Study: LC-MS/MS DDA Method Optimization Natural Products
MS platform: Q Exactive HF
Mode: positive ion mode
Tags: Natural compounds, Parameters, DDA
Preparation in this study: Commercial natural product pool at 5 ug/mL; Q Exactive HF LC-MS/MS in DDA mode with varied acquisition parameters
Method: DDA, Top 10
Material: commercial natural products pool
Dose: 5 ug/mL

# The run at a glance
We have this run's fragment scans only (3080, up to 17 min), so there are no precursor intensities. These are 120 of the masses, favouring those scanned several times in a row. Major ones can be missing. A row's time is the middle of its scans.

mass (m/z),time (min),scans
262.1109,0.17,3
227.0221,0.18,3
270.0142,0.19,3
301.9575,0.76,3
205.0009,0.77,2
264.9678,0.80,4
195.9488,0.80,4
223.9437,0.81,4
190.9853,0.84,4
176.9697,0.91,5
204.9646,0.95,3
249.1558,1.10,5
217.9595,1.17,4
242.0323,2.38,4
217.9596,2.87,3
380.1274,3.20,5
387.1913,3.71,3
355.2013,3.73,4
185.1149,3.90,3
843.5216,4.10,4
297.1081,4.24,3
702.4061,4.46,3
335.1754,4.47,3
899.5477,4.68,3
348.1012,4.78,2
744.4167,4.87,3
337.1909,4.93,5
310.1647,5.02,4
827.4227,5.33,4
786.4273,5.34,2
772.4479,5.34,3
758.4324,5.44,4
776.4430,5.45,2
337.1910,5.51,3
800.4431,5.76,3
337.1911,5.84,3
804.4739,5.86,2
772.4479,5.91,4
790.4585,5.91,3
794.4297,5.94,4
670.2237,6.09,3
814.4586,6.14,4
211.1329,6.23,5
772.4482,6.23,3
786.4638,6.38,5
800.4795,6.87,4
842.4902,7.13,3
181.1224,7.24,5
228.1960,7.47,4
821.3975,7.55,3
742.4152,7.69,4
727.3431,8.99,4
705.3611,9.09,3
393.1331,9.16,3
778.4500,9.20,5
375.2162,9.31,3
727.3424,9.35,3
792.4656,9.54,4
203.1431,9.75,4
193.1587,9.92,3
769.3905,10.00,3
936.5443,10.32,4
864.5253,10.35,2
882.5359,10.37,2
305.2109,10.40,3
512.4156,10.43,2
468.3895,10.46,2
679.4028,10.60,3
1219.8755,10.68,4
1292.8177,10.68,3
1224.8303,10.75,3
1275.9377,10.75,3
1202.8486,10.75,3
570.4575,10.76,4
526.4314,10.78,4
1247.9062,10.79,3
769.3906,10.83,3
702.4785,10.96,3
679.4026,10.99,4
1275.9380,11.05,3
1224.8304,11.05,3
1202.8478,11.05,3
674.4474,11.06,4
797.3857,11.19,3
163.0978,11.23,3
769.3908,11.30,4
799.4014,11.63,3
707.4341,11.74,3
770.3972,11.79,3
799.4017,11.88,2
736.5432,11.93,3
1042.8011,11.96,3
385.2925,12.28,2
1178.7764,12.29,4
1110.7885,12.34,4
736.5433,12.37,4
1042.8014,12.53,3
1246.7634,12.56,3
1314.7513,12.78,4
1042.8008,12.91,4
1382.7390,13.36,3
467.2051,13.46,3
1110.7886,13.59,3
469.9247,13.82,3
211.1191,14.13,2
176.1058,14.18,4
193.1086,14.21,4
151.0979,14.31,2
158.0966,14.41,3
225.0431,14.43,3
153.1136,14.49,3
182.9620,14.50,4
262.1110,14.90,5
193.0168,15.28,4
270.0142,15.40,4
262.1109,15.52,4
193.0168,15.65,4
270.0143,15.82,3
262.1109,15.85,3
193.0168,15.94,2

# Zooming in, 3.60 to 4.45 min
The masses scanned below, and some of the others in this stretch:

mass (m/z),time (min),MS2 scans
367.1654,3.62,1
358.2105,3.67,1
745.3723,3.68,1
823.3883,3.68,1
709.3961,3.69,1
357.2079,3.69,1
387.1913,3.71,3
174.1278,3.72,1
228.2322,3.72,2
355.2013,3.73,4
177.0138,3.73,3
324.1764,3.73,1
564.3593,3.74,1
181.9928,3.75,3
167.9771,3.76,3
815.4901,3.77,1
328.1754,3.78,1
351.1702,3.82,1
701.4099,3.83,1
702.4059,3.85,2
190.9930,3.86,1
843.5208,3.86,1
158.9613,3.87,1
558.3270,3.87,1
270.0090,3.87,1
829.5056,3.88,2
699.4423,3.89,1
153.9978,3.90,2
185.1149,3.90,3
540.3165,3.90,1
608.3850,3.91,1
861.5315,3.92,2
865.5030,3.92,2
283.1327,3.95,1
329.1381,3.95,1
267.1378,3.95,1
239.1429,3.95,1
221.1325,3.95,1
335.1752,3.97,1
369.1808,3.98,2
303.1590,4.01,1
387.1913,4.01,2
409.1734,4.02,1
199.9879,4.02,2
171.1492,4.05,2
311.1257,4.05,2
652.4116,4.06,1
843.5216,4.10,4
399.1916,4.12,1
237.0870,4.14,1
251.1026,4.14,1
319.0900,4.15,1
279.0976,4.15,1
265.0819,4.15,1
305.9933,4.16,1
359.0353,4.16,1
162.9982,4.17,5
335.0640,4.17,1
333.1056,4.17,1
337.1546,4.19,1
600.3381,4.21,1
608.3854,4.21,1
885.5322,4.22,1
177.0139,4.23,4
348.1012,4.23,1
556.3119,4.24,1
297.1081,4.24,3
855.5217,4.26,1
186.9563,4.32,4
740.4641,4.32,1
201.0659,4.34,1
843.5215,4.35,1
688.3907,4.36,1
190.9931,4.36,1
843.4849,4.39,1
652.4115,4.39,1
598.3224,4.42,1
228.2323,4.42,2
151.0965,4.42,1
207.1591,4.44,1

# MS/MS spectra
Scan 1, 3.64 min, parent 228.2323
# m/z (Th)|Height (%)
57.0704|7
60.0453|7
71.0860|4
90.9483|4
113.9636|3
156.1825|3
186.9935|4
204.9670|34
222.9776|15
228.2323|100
Best ion formula, uncertain: C14H30NO+.

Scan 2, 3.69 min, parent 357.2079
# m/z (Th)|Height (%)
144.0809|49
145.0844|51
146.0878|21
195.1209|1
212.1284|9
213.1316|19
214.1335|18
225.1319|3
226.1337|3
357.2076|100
Best ion formula, uncertain: C21H27N2O3+. The selected precursor is its M+2 isotope peak.

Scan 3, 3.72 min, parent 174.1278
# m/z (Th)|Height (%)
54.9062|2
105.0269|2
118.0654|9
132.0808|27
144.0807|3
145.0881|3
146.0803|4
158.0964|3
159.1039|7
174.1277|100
Likely 2,2,4-Trimethyl-1,2-dihydroquinoline, CC1=CC(C)(C)Nc2ccccc21 (C12H15N, [M+H]+). (p = 0.81).
Peaks: 174.1277 C12H16N+ precursor; 159.1039 C11H13N+•; 158.0964 C11H12N+ (loss of CH4); 145.0881 C10H11N+•; 144.0807 C10H10N+ (loss of C2H6); 132.0808 C9H10N+ (loss of C3H6); 118.0654 C8H8N+ (loss of C4H8)
Structure candidates for C12H15N [M+H]+, most likely first: 2,2,4-Trimethyl-1,2-dihydroquinoline, CC1=CC(C)(C)Nc2ccccc21 0.81; none of these 0.19

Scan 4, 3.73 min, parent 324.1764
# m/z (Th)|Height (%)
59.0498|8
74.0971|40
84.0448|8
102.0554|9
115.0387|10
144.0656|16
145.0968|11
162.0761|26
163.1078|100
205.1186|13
C12H26N3O7+; most likely C12H25N3O7 as [M+H]+. No structure assigned. (p = 0.98). Likely class: Organooxygen compounds.
Peaks: 205.1186 C8H17N2O4+; 163.1078 C6H15N2O3+; 162.0761 C6H12NO4+; 145.0968 C6H13N2O2+; 144.0656 C6H10NO3+; 115.0387 C5H7O3+; 102.0554 C4H8NO2+; 84.0448 C4H6NO+; 74.0971 C4H12N+; 59.0498 C3H7O+

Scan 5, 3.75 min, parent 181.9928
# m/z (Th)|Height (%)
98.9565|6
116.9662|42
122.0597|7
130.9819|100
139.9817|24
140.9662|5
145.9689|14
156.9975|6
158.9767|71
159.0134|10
Likely inorganic or metal-containing ion. (p = 0.80)

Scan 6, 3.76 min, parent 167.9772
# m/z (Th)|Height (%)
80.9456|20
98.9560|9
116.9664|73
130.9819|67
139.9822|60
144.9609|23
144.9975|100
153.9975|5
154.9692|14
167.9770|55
Likely inorganic or metal-containing ion. (p = 0.80)

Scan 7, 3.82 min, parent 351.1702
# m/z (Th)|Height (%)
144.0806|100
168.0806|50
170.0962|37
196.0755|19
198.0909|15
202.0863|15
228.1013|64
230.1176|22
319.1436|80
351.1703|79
C21H23N2O3+; most likely C21H22N2O3 as [M+H]+. No structure assigned. (p = 0.81).
Peaks: 351.1703 C21H23N2O3+ precursor; 319.1436 C20H19N2O2+ (loss of CH4O); 230.1176 C14H16NO2+; 228.1013 C14H14NO2+; 202.0863 C12H12NO2+; 198.0909 C13H12NO+; 196.0755 C13H10NO+; 170.0962 C12H12N+; 168.0806 C12H10N+; 144.0806 C10H10N+
Structure candidates for C21H22N2O3 [M+H]+, most likely first: CCC12C=CC(=O)N3CCC4(C(=C(C(=O)OC)C1)Nc1ccccc14)C32 0.16; COC(=O)C1=C2Nc3ccccc3C23CCN2CC(=O)C=C(C)C(C1)C23 0.05; none of these 0.79

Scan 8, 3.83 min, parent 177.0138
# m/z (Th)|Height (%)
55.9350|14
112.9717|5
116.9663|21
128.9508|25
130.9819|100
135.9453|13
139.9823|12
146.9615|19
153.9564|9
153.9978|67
Likely inorganic or metal-containing ion. (p = 0.80)

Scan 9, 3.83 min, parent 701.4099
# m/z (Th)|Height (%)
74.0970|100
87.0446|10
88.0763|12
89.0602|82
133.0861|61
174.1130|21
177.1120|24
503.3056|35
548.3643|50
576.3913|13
Small ions: 174.1130 C8H16NO3+, 133.0861 C6H13O3+, 89.0602 C4H9O2+, 74.0970 C4H12N+. Commonly read as 133.0861 (polyethylene glycol unit), 89.0602 (polyethylene glycol unit), though other structures fit.

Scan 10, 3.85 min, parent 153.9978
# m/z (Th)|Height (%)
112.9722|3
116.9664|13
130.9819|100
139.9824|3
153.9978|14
Likely inorganic or metal-containing ion. (p = 0.80)

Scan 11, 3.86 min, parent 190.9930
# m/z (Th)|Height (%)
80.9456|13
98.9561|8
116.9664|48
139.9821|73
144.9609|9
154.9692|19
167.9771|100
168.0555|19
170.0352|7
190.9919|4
Likely inorganic or metal-containing ion. (p = 0.80)

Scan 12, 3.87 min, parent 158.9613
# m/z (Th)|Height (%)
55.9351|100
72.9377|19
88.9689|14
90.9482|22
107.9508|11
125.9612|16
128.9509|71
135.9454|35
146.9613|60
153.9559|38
Likely salt cluster ion. (p = 0.80)

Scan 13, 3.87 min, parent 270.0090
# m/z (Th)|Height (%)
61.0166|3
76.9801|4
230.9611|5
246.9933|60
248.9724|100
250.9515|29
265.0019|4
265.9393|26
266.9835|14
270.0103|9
Likely inorganic or metal-containing ion. (p = 0.80)

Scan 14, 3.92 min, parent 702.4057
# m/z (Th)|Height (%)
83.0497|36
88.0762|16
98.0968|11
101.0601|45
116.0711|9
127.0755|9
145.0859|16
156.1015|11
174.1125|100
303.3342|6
Likely Turimycin, COC1C(O)CC(=O)OC(C)CC=CC=CC(O)C(C)CC(CC=O)C1OC1OC(C)C(OC2CC(C)(O)C(O)C(C)O2)C(N(C)C)C1O (C35H59NO13, [M+H]+). (p = 0.78). Likely class: Organooxygen compounds.
Peaks: 174.1125 C8H16NO3+; 156.1015 C8H14NO2+; 145.0859 C7H13O3+ from *C1CC(C)(O)C(O)C(C)O1; 127.0755 C7H11O2+; 116.0711 C5H10NO2+; 101.0601 C5H9O2+; 98.0968 C6H12N+; 88.0762 C4H10NO+; 83.0497 C5H7O+
Structure candidates for C35H59NO13 [M+H]+, most likely first: Turimycin, COC1C(O)CC(=O)OC(C)CC=CC=CC(O)C(C)CC(CC=O)C1OC1OC(C)C(OC2CC(C)(O)C(O)C(C)O2)C(N(C)C)C1O 0.78; none of these 0.22

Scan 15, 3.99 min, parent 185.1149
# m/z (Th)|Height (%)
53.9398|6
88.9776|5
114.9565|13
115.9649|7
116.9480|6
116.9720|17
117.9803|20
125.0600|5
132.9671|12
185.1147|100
Likely inorganic or metal-containing ion. (p = 0.80)

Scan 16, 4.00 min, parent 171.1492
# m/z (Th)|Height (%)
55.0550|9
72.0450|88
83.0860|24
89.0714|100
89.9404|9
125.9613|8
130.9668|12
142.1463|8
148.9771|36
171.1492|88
C9H19N2O+; most likely C9H18N2O as [M+H]+. No structure assigned. (p = 0.87).
Peaks: 171.1492 C9H19N2O+ precursor; 89.0714 C3H9N2O+ (loss of C6H10); 83.0860 C6H11+ (loss of C3H8N2O); 72.0450 C3H6NO+ (loss of C6H13N); 55.0550 C4H7+
Structure candidates for C9H18N2O [M+H]+, most likely first: 3-Cyclohexyl-1,1-dimethylurea, CN(C)C(=O)NC1CCCCC1 0.49; none of these 0.51

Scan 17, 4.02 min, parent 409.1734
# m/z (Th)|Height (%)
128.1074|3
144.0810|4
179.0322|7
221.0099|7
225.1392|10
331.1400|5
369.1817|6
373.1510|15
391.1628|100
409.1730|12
Best ion formula, uncertain: C21H26N2NaO5+. (p = 0.72).
Peaks: 409.1730 C21H26N2NaO5+ precursor; 391.1628 C21H24N2NaO4+ (loss of H2O); 369.1817 C21H25N2O4+ (loss of HNaO); 225.1392 C15H17N2+; 179.0322 C7H8NaO4+

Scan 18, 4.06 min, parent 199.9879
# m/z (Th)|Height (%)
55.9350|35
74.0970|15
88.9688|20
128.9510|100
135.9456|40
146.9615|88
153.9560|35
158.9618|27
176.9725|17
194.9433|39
Likely inorganic or metal-containing ion. (p = 0.80)

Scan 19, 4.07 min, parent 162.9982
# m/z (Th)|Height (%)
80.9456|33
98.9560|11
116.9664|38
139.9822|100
Likely inorganic or metal-containing ion. (p = 0.80)

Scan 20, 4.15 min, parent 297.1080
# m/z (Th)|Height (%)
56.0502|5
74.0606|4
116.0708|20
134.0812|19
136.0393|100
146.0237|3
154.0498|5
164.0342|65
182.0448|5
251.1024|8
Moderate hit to methyl 2-[(3-formamido-2-hydroxybenzoyl)amino]-3-hydroxybutanoate, COC(=O)C(NC(=O)c1cccc(NC=O)c1O)C(C)O; C13H16N2O6 as [M+H]+. The formula is firmer than the structure. Belongs to Benzenoids > Benzene and substituted derivatives.
Peaks: 251.1024 C12H15N2O4+ (loss of CH2O2); 182.0448 C8H8NO4+; 164.0342 C8H6NO3+; 154.0498 C7H8NO3+; 136.0393 C7H6NO2+; 134.0812 C5H12NO3+; 116.0708 C5H10NO2+; 74.0606 C3H8NO+

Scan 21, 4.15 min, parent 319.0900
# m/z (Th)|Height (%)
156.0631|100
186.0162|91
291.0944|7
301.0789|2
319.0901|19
Tentatively COC(=O)C(NC(=O)c1cccc(NC=O)c1O)C(C)O (C13H16N2O6, [M+Na]+). (p = 0.59). Likely class: Benzene and substituted derivatives.
Peaks: 319.0901 C13H16N2NaO6+ precursor; 186.0162 C8H5NNaO3+; 156.0631 C5H11NNaO3+
Structure candidates for C13H16N2O6 [M+Na]+, most likely first: COC(=O)C(NC(=O)c1cccc(NC=O)c1O)C(C)O 0.59; none of these 0.41

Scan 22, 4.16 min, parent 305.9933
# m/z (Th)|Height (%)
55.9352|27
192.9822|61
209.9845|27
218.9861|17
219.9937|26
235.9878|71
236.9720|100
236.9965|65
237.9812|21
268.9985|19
Likely inorganic or metal-containing ion. (p = 0.80)

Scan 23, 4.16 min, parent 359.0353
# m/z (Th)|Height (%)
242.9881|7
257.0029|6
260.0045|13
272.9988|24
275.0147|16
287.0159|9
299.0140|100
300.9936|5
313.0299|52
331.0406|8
Losses from the precursor: CH2O2 to 313.0299, C2H4O2 to 299.0140.

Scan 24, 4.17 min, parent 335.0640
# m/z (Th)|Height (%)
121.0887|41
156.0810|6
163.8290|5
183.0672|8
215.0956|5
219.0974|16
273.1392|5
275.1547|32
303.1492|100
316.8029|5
Comes out with scan 20, and together they fit one molecule, C13H16N2O6, as [M+H]+ there and [M+K]+ here. The ion is then C13H16KN2O6+.

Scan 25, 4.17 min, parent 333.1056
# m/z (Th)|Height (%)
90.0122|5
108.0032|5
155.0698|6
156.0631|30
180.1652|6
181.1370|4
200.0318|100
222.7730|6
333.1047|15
Best ion formula, uncertain: C14H18N2NaO6+. A better scan would help confirm this. (p = 0.90).
Peaks: 333.1047 C14H18N2NaO6+ precursor; 200.0318 C9H7NNaO3+; 156.0631 C5H11NNaO3+; 155.0698 C8H11O3+

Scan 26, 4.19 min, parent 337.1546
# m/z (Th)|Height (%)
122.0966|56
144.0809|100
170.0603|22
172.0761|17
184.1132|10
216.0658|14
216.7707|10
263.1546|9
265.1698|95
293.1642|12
C20H21N2O3+; most likely C20H20N2O3 as [M+H]+. No structure assigned. (p = 0.73).
Peaks: 293.1642 C19H21N2O+ (loss of CO2); 265.1698 C18H21N2+ (loss of C2O3); 263.1546 C18H19N2+ (loss of C2H2O3); 216.0658 C12H10NO3+; 184.1132 C13H14N+; 172.0761 C11H10NO+; 170.0603 C11H8NO+; 144.0809 C10H10N+; 122.0966 C8H12N+

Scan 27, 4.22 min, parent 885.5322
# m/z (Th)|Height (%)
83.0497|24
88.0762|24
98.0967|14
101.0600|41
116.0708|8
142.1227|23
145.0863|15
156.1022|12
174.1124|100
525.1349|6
Tentatively spiramycin II, COC1C(OC(C)=O)CC(=O)OC(C)CC=CC=CC(OC2CCC(N(C)C)C(C)O2)C(C)CC(CC=O)C1OC1OC(C)C(OC2CC(C)(O)C(O)C(C)O2)C(N(C)C)C1O (C45H76N2O15, [M+H]+). (p = 0.50). Likely class: Organooxygen compounds.
Peaks: 174.1124 C8H16NO3+; 156.1022 C8H14NO2+; 145.0863 C7H13O3+; 142.1227 C8H16NO+; 116.0708 C5H10NO2+; 101.0600 C5H9O2+; 98.0967 C6H12N+; 88.0762 C4H10NO+; 83.0497 C5H7O+
Structure candidates for C45H76N2O15 [M+H]+, most likely first: spiramycin II, COC1C(OC(C)=O)CC(=O)OC(C)CC=CC=CC(OC2CCC(N(C)C)C(C)O2)C(C)CC(CC=O)C1OC1OC(C)C(OC2CC(C)(O)C(O)C(C)O2)C(N(C)C)C1O 0.50; COC1C(O)CC(=O)OC(C)CC=CC=CC(OC2CCC(N(C)C)C(C)O2)C(C)CC(CC=O)C1OC1OC(C)C(OC2CC(C)(O)C(O)C(C)O2)C(N(C)C)C1OC(C)=O 0.08; none of these 0.42

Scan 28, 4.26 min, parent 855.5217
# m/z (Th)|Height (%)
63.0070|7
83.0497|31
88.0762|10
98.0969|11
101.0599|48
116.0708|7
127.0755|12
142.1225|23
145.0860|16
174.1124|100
Tentatively C=COC1C(O)CC(=O)OC(C)CC=CC=CC(OC2CCC(N(C)C)C(C)O2)C(C)CC(CC=O)C1OC1OC(C)C(OC2CC(C)(O)C(O)C(C)O2)C(N(C)C)C1O or a related isomer (C44H74N2O14, [M+H]+). (p = 0.53). Likely class: Organooxygen compounds.
Peaks: 174.1124 C8H16NO3+; 145.0860 C7H13O3+; 142.1225 C8H16NO+; 127.0755 C7H11O2+; 116.0708 C5H10NO2+; 101.0599 C5H9O2+; 98.0969 C6H12N+; 88.0762 C4H10NO+; 83.0497 C5H7O+; 63.0070 CH3O3+
Structure candidates for C44H74N2O14 [M+H]+, most likely first: C=COC1C(O)CC(=O)OC(C)CC=CC=CC(OC2CCC(N(C)C)C(C)O2)C(C)CC(CC=O)C1OC1OC(C)C(OC2CC(C)(O)C(O)C(C)O2)C(N(C)C)C1O 0.35; 17-Methylenespiramycin, C=C(C=O)C1CC(C)C(OC2CCC(N(C)C)C(C)O2)C=CC=CCC(C)OC(=O)CC(O)C(OC)C1OC1OC(C)C(OC2CC(C)(O)C(O)C(C)O2)C(N(C)C)C1O 0.29; CC(=O)OC1CC(=O)OC(C)CC=CC=CC(OC2CCC(N(C)C)C(C)O2)C(C)CC(CC=O)C(OC2OC(C)C(OC3CC(C)(O)C(O)C(C)O3)C(N(C)C)C2O)C1 0.03; none of these 0.33

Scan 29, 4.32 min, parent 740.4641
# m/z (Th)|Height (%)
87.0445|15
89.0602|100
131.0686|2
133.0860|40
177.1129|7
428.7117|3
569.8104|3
Likely HO-PEG16-OH, OCCOCCOCCOCCOCCOCCOCCOCCOCCOCCOCCOCCOCCOCCOCCOCCO (C32H66O17, [M+NH4]+). (p = 0.84). Likely class: Organooxygen compounds.
Peaks: 177.1129 C8H17O4+ from *CCOCCOCCOCCO; 133.0860 C6H13O3+ from *CCOCCOCCO; 89.0602 C4H9O2+ from *CCOCCO; 87.0445 C4H7O2+
Structure candidates for C32H66O17 [M+NH4]+, most likely first: HO-PEG16-OH, OCCOCCOCCOCCOCCOCCOCCOCCOCCOCCOCCOCCOCCOCCOCCOCCO 0.84; none of these 0.16

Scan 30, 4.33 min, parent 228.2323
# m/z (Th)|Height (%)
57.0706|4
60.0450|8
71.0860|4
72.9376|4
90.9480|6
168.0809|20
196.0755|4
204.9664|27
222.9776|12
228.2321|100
Best ion formula, uncertain: C14H30NO+.

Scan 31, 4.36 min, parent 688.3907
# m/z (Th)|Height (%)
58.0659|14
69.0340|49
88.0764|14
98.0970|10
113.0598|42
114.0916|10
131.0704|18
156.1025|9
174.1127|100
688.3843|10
C34H58NO13+; most likely C34H57NO13 as [M+H]+. No structure assigned. (p = 0.74). Likely class: Organooxygen compounds.
Peaks: 688.3843 C34H58NO13+ precursor; 174.1127 C8H16NO3+; 156.1025 C8H14NO2+; 131.0704 C6H11O3+; 114.0916 C6H12NO+; 113.0598 C6H9O2+; 98.0970 C6H12N+; 88.0764 C4H10NO+; 69.0340 C4H5O+; 58.0659 C3H8N+

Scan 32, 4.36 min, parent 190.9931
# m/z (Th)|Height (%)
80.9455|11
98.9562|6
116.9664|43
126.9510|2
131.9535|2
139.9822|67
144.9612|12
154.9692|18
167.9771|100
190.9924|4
Likely inorganic or metal-containing ion. (p = 0.80)

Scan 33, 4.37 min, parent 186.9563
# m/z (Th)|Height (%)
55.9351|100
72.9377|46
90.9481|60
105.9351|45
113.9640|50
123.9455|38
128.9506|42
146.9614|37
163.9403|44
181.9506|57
Likely inorganic or metal-containing ion. (p = 0.80)

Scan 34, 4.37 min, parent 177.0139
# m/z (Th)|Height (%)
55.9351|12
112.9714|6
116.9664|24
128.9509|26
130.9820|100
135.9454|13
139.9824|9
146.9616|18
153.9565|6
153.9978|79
Likely inorganic or metal-containing ion. (p = 0.80)

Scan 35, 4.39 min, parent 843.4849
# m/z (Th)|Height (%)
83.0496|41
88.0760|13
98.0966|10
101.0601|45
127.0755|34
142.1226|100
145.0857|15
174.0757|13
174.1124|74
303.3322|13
C42H71N2O15+; most likely C42H70N2O15 as [M+H]+. No structure assigned. (p = 0.73).
Peaks: 174.1124 C8H16NO3+; 174.0757 C7H12NO4+; 145.0857 C7H13O3+; 142.1226 C8H16NO+; 127.0755 C7H11O2+; 101.0601 C5H9O2+; 98.0966 C6H12N+; 88.0760 C4H10NO+; 83.0496 C5H7O+

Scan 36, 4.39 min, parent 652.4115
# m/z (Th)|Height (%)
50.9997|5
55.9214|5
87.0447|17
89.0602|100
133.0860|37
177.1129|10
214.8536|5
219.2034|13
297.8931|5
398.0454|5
Tentatively HO-PEG14-OH, OCCOCCOCCOCCOCCOCCOCCOCCOCCOCCOCCOCCOCCOCCO (C28H58O15, [M+NH4]+). This spectrum alone may not be enough to confirm it. (p = 0.56).
Peaks: 177.1129 C8H17O4+; 133.0860 C6H13O3+; 89.0602 C4H9O2+; 87.0447 C4H7O2+
Structure candidates for C28H58O15 [M+NH4]+, most likely first: HO-PEG14-OH, OCCOCCOCCOCCOCCOCCOCCOCCOCCOCCOCCOCCOCCOCCO 0.56; none of these 0.44

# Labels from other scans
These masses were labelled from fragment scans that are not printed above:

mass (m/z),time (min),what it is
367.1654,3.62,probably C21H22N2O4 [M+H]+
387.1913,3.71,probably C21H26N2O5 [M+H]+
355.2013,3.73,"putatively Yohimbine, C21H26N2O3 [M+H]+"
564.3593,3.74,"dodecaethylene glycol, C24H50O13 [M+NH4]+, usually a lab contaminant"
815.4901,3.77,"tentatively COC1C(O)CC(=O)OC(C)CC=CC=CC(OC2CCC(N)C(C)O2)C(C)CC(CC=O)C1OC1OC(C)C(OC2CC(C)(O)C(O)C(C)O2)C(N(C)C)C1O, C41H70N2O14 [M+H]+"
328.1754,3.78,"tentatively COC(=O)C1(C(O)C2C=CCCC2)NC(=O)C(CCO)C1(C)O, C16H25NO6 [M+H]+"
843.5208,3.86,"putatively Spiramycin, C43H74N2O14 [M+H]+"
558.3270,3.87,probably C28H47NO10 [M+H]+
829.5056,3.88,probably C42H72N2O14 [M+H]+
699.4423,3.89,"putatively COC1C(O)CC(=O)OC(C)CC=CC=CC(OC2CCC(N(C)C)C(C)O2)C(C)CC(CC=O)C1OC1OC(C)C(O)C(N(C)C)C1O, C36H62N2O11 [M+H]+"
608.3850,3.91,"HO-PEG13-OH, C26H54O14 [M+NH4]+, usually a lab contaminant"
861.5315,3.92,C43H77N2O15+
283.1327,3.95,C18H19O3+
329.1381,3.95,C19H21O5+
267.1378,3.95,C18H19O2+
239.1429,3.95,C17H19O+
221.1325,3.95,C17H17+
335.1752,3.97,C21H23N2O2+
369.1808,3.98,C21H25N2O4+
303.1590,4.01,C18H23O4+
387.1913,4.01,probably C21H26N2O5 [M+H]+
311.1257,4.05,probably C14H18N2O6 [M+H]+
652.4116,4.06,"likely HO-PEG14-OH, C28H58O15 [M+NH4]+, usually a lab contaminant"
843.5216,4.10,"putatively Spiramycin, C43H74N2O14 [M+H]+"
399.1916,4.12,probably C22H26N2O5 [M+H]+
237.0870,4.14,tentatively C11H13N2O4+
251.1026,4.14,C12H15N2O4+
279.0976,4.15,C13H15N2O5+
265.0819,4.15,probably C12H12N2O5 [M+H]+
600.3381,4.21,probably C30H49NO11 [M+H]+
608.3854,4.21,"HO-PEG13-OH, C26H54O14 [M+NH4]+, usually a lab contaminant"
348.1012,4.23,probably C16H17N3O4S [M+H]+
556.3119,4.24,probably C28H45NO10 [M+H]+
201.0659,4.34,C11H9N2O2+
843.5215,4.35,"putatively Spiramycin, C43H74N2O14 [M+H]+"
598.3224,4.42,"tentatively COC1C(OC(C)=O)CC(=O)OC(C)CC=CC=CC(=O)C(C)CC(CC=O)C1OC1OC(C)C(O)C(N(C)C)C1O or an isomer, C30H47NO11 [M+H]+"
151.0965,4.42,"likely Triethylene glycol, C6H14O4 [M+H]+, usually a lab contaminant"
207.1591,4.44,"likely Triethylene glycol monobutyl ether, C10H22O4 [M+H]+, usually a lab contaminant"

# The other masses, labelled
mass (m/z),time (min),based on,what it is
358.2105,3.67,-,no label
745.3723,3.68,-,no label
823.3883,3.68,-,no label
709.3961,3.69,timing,probably [2M+H]+ of the molecule that gives 355.2013 (putatively Yohimbine)
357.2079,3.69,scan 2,perhaps an isotope peak of C21H27N2O3+
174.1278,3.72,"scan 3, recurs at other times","likely 2,2,4-Trimethyl-1,2-dihydroquinoline, C12H15N [M+H]+, usually a lab contaminant (perhaps background, or a peak's tail)"
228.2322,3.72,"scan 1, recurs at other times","tentatively C14H30NO+ (perhaps background, or a peak's tail)"
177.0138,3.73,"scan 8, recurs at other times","probably an inorganic or metal-containing ion (perhaps background, or a peak's tail)"
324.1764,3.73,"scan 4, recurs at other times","probably C12H25N3O7 [M+H]+ (perhaps background, or a peak's tail)"
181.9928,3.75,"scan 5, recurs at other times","probably an inorganic or metal-containing ion (perhaps background, or a peak's tail)"
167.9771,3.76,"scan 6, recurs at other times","probably an inorganic or metal-containing ion (perhaps background, or a peak's tail)"
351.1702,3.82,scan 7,probably C21H22N2O3 [M+H]+
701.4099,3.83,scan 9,no label
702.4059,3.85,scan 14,"likely Turimycin, C35H59NO13 [M+H]+"
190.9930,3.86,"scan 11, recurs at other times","probably an inorganic or metal-containing ion (perhaps background, or a peak's tail)"
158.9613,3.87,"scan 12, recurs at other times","probably a salt cluster ion (perhaps background, or a peak's tail)"
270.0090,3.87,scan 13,probably an inorganic or metal-containing ion
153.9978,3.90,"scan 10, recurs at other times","probably an inorganic or metal-containing ion (perhaps background, or a peak's tail)"
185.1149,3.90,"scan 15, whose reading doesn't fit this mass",no label
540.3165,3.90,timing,probably [M+H-H2O]+ of the molecule that gives 558.3270 (C28H47NO10)
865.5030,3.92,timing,probably [M+Na]+ of the molecule that gives 843.5208 (putatively Spiramycin)
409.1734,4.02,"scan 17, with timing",probably [M+Na]+ of the molecule that gives 387.1913 (C21H26N2O5)
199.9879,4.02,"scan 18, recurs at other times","probably an inorganic or metal-containing ion (perhaps background, or a peak's tail)"
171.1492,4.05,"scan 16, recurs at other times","probably C9H18N2O [M+H]+ (perhaps background, or a peak's tail)"
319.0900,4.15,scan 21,"tentatively COC(=O)C(NC(=O)c1cccc(NC=O)c1O)C(C)O, C13H16N2O6 [M+Na]+"
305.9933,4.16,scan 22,probably an inorganic or metal-containing ion
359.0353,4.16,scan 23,no label
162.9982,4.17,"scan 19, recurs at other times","probably an inorganic or metal-containing ion (perhaps background, or a peak's tail)"
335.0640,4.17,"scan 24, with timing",probably [M+K]+ of the molecule that gives 297.1081 (C13H16N2O6)
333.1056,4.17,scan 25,tentatively C14H18N2NaO6+
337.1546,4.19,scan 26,probably C20H20N2O3 [M+H]+
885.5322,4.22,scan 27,"tentatively spiramycin II, C45H76N2O15 [M+H]+"
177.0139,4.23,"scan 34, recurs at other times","probably an inorganic or metal-containing ion (perhaps background, or a peak's tail)"
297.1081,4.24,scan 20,"tentatively methyl 2-[(3-formamido-2-hydroxybenzoyl)amino]-3-hydroxybutanoate or an isomer, C13H16N2O6 [M+H]+"
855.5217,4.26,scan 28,"tentatively C=COC1C(O)CC(=O)OC(C)CC=CC=CC(OC2CCC(N(C)C)C(C)O2)C(C)CC(CC=O)C1OC1OC(C)C(OC2CC(C)(O)C(O)C(C)O2)C(N(C)C)C1O or an isomer, C44H74N2O14 [M+H]+"
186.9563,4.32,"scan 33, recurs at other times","probably an inorganic or metal-containing ion (perhaps background, or a peak's tail)"
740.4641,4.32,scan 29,"likely HO-PEG16-OH, C32H66O17 [M+NH4]+, usually a lab contaminant"
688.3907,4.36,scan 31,probably C34H57NO13 [M+H]+
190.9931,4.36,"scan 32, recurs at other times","probably an inorganic or metal-containing ion (perhaps background, or a peak's tail)"
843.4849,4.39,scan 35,probably C42H70N2O15 [M+H]+
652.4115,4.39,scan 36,"tentatively HO-PEG14-OH, C28H58O15 [M+NH4]+, usually a lab contaminant"
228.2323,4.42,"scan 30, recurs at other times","tentatively C14H30NO+ (perhaps background, or a peak's tail)"

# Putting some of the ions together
- At 3.73 min, 2 masses probably come from one molecule, putatively Yohimbine (C21H26N2O3): 355.2013 [M+H]+ and 709.3961 [2M+H]+.
- At 3.86 min, 2 masses probably come from one molecule, putatively Spiramycin (C43H74N2O14): 843.5208 [M+H]+ and 865.5030 [M+Na]+.
- At 3.87 min, 2 masses probably come from one molecule, C28H47NO10: 558.3270 [M+H]+ and 540.3165 [M+H-H2O]+.
- At 4.01 min, 2 masses probably come from one molecule, C21H26N2O5: 387.1913 [M+H]+ and 409.1734 [M+Na]+.
- At 4.24 min, 2 masses probably come from one molecule, tentatively methyl 2-[(3-formamido-2-hydroxybenzoyl)amino]-3-hydroxybutanoate or an isomer (C13H16N2O6): 297.1081 [M+H]+ and 335.0640 [M+K]+.